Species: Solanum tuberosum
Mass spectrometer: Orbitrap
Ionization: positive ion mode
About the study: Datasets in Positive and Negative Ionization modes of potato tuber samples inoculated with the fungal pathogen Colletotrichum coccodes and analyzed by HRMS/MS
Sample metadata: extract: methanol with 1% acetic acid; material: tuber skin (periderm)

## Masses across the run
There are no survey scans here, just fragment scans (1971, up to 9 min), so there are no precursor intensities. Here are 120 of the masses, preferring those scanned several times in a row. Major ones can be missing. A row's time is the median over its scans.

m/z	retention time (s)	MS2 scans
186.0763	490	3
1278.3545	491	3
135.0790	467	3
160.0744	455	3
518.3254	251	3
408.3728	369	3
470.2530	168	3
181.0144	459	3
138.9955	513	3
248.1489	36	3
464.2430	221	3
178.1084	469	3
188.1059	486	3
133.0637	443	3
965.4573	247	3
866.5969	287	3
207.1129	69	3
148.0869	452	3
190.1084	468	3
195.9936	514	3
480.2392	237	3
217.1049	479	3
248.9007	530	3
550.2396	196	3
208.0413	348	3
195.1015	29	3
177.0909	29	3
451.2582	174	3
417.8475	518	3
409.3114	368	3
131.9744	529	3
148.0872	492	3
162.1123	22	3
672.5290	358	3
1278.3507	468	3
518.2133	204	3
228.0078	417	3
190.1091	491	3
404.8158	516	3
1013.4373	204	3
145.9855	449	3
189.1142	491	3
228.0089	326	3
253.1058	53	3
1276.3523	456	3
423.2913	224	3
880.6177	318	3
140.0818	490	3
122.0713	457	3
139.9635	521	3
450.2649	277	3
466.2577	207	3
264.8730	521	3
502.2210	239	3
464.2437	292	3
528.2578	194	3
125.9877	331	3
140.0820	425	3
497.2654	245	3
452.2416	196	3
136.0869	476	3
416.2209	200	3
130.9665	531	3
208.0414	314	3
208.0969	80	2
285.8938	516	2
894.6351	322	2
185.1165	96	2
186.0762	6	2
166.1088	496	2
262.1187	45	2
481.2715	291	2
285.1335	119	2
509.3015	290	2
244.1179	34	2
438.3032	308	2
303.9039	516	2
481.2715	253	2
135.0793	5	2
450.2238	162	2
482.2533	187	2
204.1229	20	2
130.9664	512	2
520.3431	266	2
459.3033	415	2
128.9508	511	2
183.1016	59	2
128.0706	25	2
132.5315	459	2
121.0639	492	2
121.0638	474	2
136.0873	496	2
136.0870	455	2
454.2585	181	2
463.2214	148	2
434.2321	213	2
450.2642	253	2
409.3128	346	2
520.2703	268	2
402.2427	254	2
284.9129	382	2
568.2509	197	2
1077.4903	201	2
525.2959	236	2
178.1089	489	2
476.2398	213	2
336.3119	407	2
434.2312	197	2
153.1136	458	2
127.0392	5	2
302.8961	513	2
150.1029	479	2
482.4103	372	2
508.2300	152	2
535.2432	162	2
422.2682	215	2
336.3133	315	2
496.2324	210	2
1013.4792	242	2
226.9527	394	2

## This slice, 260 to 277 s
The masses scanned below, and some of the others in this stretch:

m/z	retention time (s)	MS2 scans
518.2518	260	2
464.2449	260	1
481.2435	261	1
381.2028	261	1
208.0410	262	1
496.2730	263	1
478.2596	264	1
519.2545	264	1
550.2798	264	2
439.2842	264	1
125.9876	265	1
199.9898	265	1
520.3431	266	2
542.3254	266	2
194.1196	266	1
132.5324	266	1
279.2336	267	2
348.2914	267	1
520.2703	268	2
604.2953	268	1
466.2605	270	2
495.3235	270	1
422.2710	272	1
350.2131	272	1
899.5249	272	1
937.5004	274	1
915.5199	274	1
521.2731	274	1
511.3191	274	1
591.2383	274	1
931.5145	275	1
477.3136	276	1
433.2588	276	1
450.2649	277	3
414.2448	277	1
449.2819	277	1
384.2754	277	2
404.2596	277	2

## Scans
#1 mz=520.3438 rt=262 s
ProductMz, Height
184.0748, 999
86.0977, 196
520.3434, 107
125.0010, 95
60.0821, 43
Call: Ion C26H51NO7P+, likely [M+H]+ of C26H50NO7P; structure open. Likely class: Glycerophospholipids.
Peaks: m/z 86.0977 C5H12N+ | m/z 125.0010 C2H6O4P+ | m/z 184.0748 C5H15NO4P+ | m/z 520.3434 precursor

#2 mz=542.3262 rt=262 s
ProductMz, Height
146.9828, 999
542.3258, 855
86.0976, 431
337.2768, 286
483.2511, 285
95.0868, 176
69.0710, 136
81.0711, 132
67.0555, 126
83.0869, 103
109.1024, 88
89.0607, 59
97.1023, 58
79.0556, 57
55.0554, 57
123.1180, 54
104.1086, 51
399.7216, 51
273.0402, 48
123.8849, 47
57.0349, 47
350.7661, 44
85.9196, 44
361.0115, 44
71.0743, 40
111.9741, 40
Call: Comes out with scan 1, and the two masses fit one molecule, C26H50NO7P, as [M+H]+ there and [M+Na]+ here. From this scan alone: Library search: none. No formula scored well. Fragments with one fitting formula: 123.1180 C9H15+, 109.1024 C8H13+, 97.1023 C7H13+, 95.0868 C7H11+, 89.0607 C4H9O2+, 86.0976 C5H12N+, 81.0711 C6H9+, 69.0710 C5H9+, 55.0554 C4H7+. Commonly read as 86.0976 (leucine or isoleucine immonium), though other structures fit.

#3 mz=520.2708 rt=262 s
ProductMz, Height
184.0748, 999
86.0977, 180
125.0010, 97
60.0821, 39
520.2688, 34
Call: A weak lead: PC 16:3;O, C24H42NO9P, [M+H]+.
Peaks: m/z 86.0977 C5H12N+ | m/z 125.0010 C2H6O4P+ | m/z 184.0748 C5H15NO4P+ | m/z 520.2688 precursor

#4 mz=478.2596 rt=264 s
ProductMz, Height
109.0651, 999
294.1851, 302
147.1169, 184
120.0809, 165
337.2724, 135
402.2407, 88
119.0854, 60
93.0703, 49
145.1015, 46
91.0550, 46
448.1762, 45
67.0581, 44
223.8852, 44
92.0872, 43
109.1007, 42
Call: The ion is C29H36NO5+.
Peaks: m/z 91.0550 C7H7+ | m/z 93.0703 C7H9+ | m/z 109.0651 C7H9O+ | m/z 109.1007 C8H13+ | m/z 119.0854 C9H11+ | m/z 120.0809 C8H10N+ | m/z 145.1015 C11H13+ | m/z 147.1169 C11H15+ | m/z 294.1851 C20H24NO+
Structure candidates for C29H35NO5 [M+H]+, most likely first: Cytochalasin A, C=C1C(C)C2C(Cc3ccccc3)NC(=O)C23OC(=O)C=CC(=O)CCCC(C)CC=CC3C1O 0.09 | COC(=O)OC12C(=O)NC(Cc3ccccc3)C1C(C)C(C)=CC2C=CCC(C)c1ccc(C)o1 (in silico) 0.03 | something else 0.88

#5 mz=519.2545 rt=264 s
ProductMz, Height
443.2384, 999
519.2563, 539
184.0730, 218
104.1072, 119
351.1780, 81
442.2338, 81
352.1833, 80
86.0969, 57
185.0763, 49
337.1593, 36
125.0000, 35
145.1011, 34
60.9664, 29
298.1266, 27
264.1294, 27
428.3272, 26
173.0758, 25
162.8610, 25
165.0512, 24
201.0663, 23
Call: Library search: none. No formula scored well. Fragments with one fitting formula: 104.1072 C5H14NO+, 86.0969 C5H12N+.

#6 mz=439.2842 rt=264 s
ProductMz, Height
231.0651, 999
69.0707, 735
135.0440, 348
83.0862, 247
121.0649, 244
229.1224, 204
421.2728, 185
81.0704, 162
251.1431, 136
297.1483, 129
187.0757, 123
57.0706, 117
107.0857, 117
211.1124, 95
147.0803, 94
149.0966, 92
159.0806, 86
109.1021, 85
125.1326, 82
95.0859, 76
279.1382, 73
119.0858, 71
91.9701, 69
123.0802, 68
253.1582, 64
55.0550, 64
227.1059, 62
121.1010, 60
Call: Ion C28H39O4+, likely [M+H]+ of C28H38O4; structure open.
Peaks: m/z 55.0550 C4H7+ | m/z 57.0706 C4H9+ | m/z 69.0707 C5H9+ | m/z 81.0704 C6H9+ | m/z 83.0862 C6H11+ | m/z 95.0859 C7H11+ | m/z 107.0857 C8H11+ | m/z 109.1021 C8H13+ | m/z 119.0858 C9H11+ | m/z 121.0649 C8H9O+ | m/z 121.1010 C9H13+ | m/z 123.0802 C8H11O+ | m/z 125.1326 C9H17+ | m/z 135.0440 C8H7O2+ | m/z 147.0803 C10H11O+ | m/z 149.0966 C10H13O+ | m/z 159.0806 C11H11O+ | m/z 187.0757 C12H11O2+ | m/z 211.1124 C15H15O+ | m/z 227.1059 C15H15O2+ | m/z 229.1224 C15H17O2+ | m/z 231.0651 C13H11O4+ | m/z 251.1431 C18H19O+ | m/z 253.1582 C18H21O+ | m/z 279.1382 C19H19O2+ | m/z 297.1483 C19H21O3+ | m/z 421.2728 C28H37O3+ (H2O lost)

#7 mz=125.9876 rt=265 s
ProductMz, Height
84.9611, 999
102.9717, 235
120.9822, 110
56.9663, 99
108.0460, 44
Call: Likely inorganic or metal-containing ion.

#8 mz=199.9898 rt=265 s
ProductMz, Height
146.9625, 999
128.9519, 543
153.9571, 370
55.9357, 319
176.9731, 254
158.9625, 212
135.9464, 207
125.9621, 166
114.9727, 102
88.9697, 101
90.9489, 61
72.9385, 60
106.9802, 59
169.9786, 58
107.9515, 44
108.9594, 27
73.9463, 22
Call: Likely inorganic or metal-containing ion.

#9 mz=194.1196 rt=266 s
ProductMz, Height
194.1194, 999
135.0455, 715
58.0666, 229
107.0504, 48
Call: The ion is C11H16NO2+.
Peaks: m/z 107.0504 C7H7O+ (C4H9NO lost) | m/z 135.0455 C8H7O2+ (C3H9N lost) | m/z 194.1194 precursor

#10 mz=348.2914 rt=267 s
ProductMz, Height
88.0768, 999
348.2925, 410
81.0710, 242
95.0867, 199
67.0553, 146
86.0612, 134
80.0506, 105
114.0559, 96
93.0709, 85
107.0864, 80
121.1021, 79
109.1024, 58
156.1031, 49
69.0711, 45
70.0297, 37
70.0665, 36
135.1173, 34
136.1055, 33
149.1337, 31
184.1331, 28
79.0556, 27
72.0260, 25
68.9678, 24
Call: The ion is C22H38NO2+.
Peaks: m/z 67.0553 C5H7+ | m/z 69.0711 C5H9+ | m/z 80.0506 C5H6N+ | m/z 81.0710 C6H9+ | m/z 86.0612 C4H8NO+ | m/z 88.0768 C4H10NO+ | m/z 93.0709 C7H9+ | m/z 95.0867 C7H11+ | m/z 107.0864 C8H11+ | m/z 109.1024 C8H13+ | m/z 114.0559 C5H8NO2+ | m/z 121.1021 C9H13+ | m/z 156.1031 C8H14NO2+ | m/z 348.2925 precursor

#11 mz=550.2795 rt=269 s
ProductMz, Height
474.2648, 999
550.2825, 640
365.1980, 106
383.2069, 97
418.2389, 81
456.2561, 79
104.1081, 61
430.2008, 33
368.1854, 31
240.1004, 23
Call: Ion C30H41NNaO7+, likely [M+Na]+ of C30H41NO7; structure open.
Peaks: m/z 104.1081 C5H14NO+ | m/z 365.1980 C20H29O6+ | m/z 456.2561 C30H34NO3+ | m/z 550.2825 precursor

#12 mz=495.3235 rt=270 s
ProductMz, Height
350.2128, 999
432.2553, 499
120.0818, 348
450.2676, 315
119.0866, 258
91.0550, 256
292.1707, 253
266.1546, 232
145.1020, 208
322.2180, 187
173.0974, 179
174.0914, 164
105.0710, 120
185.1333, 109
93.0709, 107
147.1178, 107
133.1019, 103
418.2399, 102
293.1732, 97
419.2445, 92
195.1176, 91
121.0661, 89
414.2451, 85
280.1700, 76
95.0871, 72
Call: Ion C30H43N2O4+, likely [M+NH4]+ of C30H39NO4; structure open.
Peaks: m/z 91.0550 C7H7+ | m/z 93.0709 C7H9+ | m/z 105.0710 C8H9+ | m/z 119.0866 C9H11+ | m/z 120.0818 C8H10N+ | m/z 121.0661 C8H9O+ | m/z 133.1019 C10H13+ | m/z 145.1020 C11H13+ | m/z 147.1178 C11H15+ | m/z 173.0974 C12H13O+ | m/z 174.0914 C11H12NO+ | m/z 185.1333 C14H17+ | m/z 195.1176 C15H15+ | m/z 266.1546 C18H20NO+ | m/z 280.1700 C19H22NO+ | m/z 292.1707 C20H22NO+ | m/z 322.2180 C22H28NO+ | m/z 350.2128 C23H28NO2+ | m/z 414.2451 C28H32NO2+ | m/z 418.2399 C27H32NO3+ | m/z 432.2553 C28H34NO3+ | m/z 450.2676 C28H36NO4+ (C2H7N lost)

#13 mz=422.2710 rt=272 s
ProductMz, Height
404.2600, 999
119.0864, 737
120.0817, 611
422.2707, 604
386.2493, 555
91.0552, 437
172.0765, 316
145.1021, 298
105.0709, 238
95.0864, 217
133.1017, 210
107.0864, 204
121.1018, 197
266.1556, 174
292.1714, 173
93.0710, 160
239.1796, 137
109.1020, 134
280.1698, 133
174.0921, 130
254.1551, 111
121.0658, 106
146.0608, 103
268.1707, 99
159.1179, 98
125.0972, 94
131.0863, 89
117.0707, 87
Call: The ion is C27H36NO3+.
Peaks: m/z 91.0552 C7H7+ | m/z 93.0710 C7H9+ | m/z 95.0864 C7H11+ | m/z 105.0709 C8H9+ | m/z 107.0864 C8H11+ | m/z 109.1020 C8H13+ | m/z 117.0707 C9H9+ | m/z 119.0864 C9H11+ | m/z 120.0817 C8H10N+ | m/z 121.0658 C8H9O+ | m/z 121.1018 C9H13+ | m/z 125.0972 C8H13O+ | m/z 131.0863 C10H11+ | m/z 133.1017 C10H13+ | m/z 145.1021 C11H13+ | m/z 146.0608 C9H8NO+ | m/z 159.1179 C12H15+ | m/z 172.0765 C11H10NO+ | m/z 174.0921 C11H12NO+ | m/z 239.1796 C18H23+ | m/z 254.1551 C17H20NO+ | m/z 266.1556 C18H20NO+ | m/z 268.1707 C18H22NO+ | m/z 280.1698 C19H22NO+ | m/z 292.1714 C20H22NO+ | m/z 386.2493 C27H32NO+ (2 H2O lost) | m/z 404.2600 C27H34NO2+ (H2O lost) | m/z 422.2707 precursor

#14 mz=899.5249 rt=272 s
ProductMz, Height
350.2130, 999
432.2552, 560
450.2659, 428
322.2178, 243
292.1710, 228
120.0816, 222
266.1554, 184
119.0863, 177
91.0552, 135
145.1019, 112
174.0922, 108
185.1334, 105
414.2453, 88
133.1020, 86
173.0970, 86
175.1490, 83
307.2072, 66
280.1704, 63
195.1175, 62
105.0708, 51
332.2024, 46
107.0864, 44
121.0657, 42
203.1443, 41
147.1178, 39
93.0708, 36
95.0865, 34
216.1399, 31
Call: The ion is C56H71N2O8+.
Peaks: m/z 91.0552 C7H7+ | m/z 105.0708 C8H9+ | m/z 107.0864 C8H11+ | m/z 119.0863 C9H11+ | m/z 120.0816 C8H10N+ | m/z 121.0657 C8H9O+ | m/z 133.1020 C10H13+ | m/z 145.1019 C11H13+ | m/z 173.0970 C12H13O+ | m/z 174.0922 C11H12NO+ | m/z 175.1490 C13H19+ | m/z 185.1334 C14H17+ | m/z 195.1175 C15H15+ | m/z 203.1443 C14H19O+ | m/z 266.1554 C18H20NO+ | m/z 280.1704 C19H22NO+ | m/z 292.1710 C20H22NO+ | m/z 307.2072 C22H27O+ | m/z 322.2178 C22H28NO+ | m/z 332.2024 C23H26NO+ | m/z 350.2130 C23H28NO2+ | m/z 414.2453 C28H32NO2+ | m/z 432.2552 C28H34NO3+ | m/z 450.2659 C28H36NO4+

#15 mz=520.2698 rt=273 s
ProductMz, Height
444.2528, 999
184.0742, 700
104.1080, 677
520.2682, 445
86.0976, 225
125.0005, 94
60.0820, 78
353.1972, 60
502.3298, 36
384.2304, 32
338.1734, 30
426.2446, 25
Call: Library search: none. Ranked ion formulas (unconfirmed): C31H38NO6+ 0.59. Assuming C31H38NO6+: assigned ions: 444.2528 C29H34NO3+, 353.1972 C19H29O6+, 104.1080 C5H14NO+, 86.0976 C5H12N+, 60.0820 C3H10N+.

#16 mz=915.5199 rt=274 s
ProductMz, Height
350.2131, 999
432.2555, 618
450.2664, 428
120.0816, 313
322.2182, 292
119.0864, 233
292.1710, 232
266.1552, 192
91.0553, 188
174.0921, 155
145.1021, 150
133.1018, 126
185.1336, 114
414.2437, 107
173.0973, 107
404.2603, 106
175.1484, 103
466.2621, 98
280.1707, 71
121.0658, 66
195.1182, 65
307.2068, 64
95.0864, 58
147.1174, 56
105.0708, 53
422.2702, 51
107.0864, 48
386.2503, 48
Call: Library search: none. No formula scored well. Fragments with one fitting formula: 147.1174 C11H15+, 145.1021 C11H13+, 133.1018 C10H13+, 121.0658 C8H9O+, 120.0816 C8H10N+, 119.0864 C9H11+, 105.0708 C8H9+, 95.0864 C7H11+, 91.0553 C7H7+. Commonly read as 120.0816 (phenylalanine immonium), 91.0553 (benzyl or tropylium), though other structures fit.

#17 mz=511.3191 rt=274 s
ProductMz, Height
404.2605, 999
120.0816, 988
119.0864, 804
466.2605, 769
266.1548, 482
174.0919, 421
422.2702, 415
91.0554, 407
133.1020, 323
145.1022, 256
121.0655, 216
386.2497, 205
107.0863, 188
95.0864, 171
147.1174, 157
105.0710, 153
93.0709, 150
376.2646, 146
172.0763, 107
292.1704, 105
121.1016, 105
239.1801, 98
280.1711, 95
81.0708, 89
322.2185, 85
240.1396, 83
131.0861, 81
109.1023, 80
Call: The ion is C30H43N2O5+.
Peaks: m/z 81.0708 C6H9+ | m/z 91.0554 C7H7+ | m/z 93.0709 C7H9+ | m/z 95.0864 C7H11+ | m/z 105.0710 C8H9+ | m/z 107.0863 C8H11+ | m/z 109.1023 C8H13+ | m/z 119.0864 C9H11+ | m/z 120.0816 C8H10N+ | m/z 121.0655 C8H9O+ | m/z 121.1016 C9H13+ | m/z 131.0861 C10H11+ | m/z 133.1020 C10H13+ | m/z 145.1022 C11H13+ | m/z 147.1174 C11H15+ | m/z 172.0763 C11H10NO+ | m/z 174.0919 C11H12NO+ | m/z 239.1801 C18H23+ | m/z 240.1396 C16H18NO+ | m/z 266.1548 C18H20NO+ | m/z 280.1711 C19H22NO+ | m/z 292.1704 C20H22NO+ | m/z 322.2185 C22H28NO+ | m/z 376.2646 C26H34NO+ | m/z 386.2497 C27H32NO+ | m/z 404.2605 C27H34NO2+ | m/z 422.2702 C27H36NO3+ (C3H7NO2 lost) | m/z 466.2605 C28H36NO5+ (C2H7N lost)

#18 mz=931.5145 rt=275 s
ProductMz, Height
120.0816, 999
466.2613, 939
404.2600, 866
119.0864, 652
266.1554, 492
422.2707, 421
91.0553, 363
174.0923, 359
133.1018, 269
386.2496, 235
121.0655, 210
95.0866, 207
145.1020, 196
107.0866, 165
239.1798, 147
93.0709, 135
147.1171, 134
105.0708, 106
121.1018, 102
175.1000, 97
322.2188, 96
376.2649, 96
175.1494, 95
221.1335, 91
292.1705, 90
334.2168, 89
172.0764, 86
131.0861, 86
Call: The ion is C56H71N2O10+. This ion alone may not settle the call.
Peaks: m/z 91.0553 C7H7+ | m/z 93.0709 C7H9+ | m/z 95.0866 C7H11+ | m/z 105.0708 C8H9+ | m/z 107.0866 C8H11+ | m/z 119.0864 C9H11+ | m/z 120.0816 C8H10N+ | m/z 121.0655 C8H9O+ | m/z 121.1018 C9H13+ | m/z 131.0861 C10H11+ | m/z 133.1018 C10H13+ | m/z 145.1020 C11H13+ | m/z 147.1171 C11H15+ | m/z 172.0764 C11H10NO+ | m/z 174.0923 C11H12NO+ | m/z 175.1494 C13H19+ | m/z 221.1335 C17H17+ | m/z 239.1798 C18H23+ | m/z 266.1554 C18H20NO+ | m/z 292.1705 C20H22NO+ | m/z 322.2188 C22H28NO+ | m/z 334.2168 C23H28NO+ | m/z 376.2649 C26H34NO+ | m/z 386.2496 C27H32NO+ | m/z 404.2600 C27H34NO2+ | m/z 422.2707 C27H36NO3+ | m/z 466.2613 C28H36NO5+

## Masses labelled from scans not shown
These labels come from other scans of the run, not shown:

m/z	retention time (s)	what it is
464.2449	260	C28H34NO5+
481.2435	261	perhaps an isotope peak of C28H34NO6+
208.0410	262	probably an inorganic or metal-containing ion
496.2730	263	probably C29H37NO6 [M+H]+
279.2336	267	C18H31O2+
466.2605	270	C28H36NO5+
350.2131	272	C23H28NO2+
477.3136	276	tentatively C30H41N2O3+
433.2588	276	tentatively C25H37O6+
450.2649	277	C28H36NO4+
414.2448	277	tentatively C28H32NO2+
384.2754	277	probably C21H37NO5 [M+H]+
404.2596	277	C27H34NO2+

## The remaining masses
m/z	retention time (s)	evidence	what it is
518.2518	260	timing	probably [M+Na]+ of the molecule that gives 496.2730 (C29H37NO6)
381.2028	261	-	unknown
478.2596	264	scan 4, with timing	probably [M+H-H2O]+ of the molecule that gives 496.2730 (C29H37NO6)
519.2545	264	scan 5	unknown
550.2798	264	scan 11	probably C30H41NO7 [M+Na]+
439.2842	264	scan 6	probably C28H38O4 [M+H]+
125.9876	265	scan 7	probably an inorganic or metal-containing ion
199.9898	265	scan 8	probably an inorganic or metal-containing ion
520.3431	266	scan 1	probably C26H50NO7P [M+H]+
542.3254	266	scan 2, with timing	probably [M+Na]+ of the molecule that gives 520.3431 (C26H50NO7P)
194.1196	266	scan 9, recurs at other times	C11H16NO2+ (perhaps background, or a peak's tail)
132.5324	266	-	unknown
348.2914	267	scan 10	C22H38NO2+
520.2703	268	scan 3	tentatively PC 16:3;O, C24H42NO9P [M+H]+
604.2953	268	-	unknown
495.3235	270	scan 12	probably C30H39NO4 [M+NH4]+
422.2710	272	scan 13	C27H36NO3+
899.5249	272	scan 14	C56H71N2O8+
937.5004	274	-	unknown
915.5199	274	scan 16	unknown
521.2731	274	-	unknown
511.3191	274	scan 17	C30H43N2O5+
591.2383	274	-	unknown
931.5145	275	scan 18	probably C56H71N2O10+
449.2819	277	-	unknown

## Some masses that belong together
- At 263 s, 3 masses probably come from one molecule, C29H37NO6: 496.2730 [M+H]+, 518.2518 [M+Na]+ and 478.2596 [M+H-H2O]+.
- At 266 s, 2 masses probably come from one molecule, C26H50NO7P: 520.3431 [M+H]+ and 542.3254 [M+Na]+.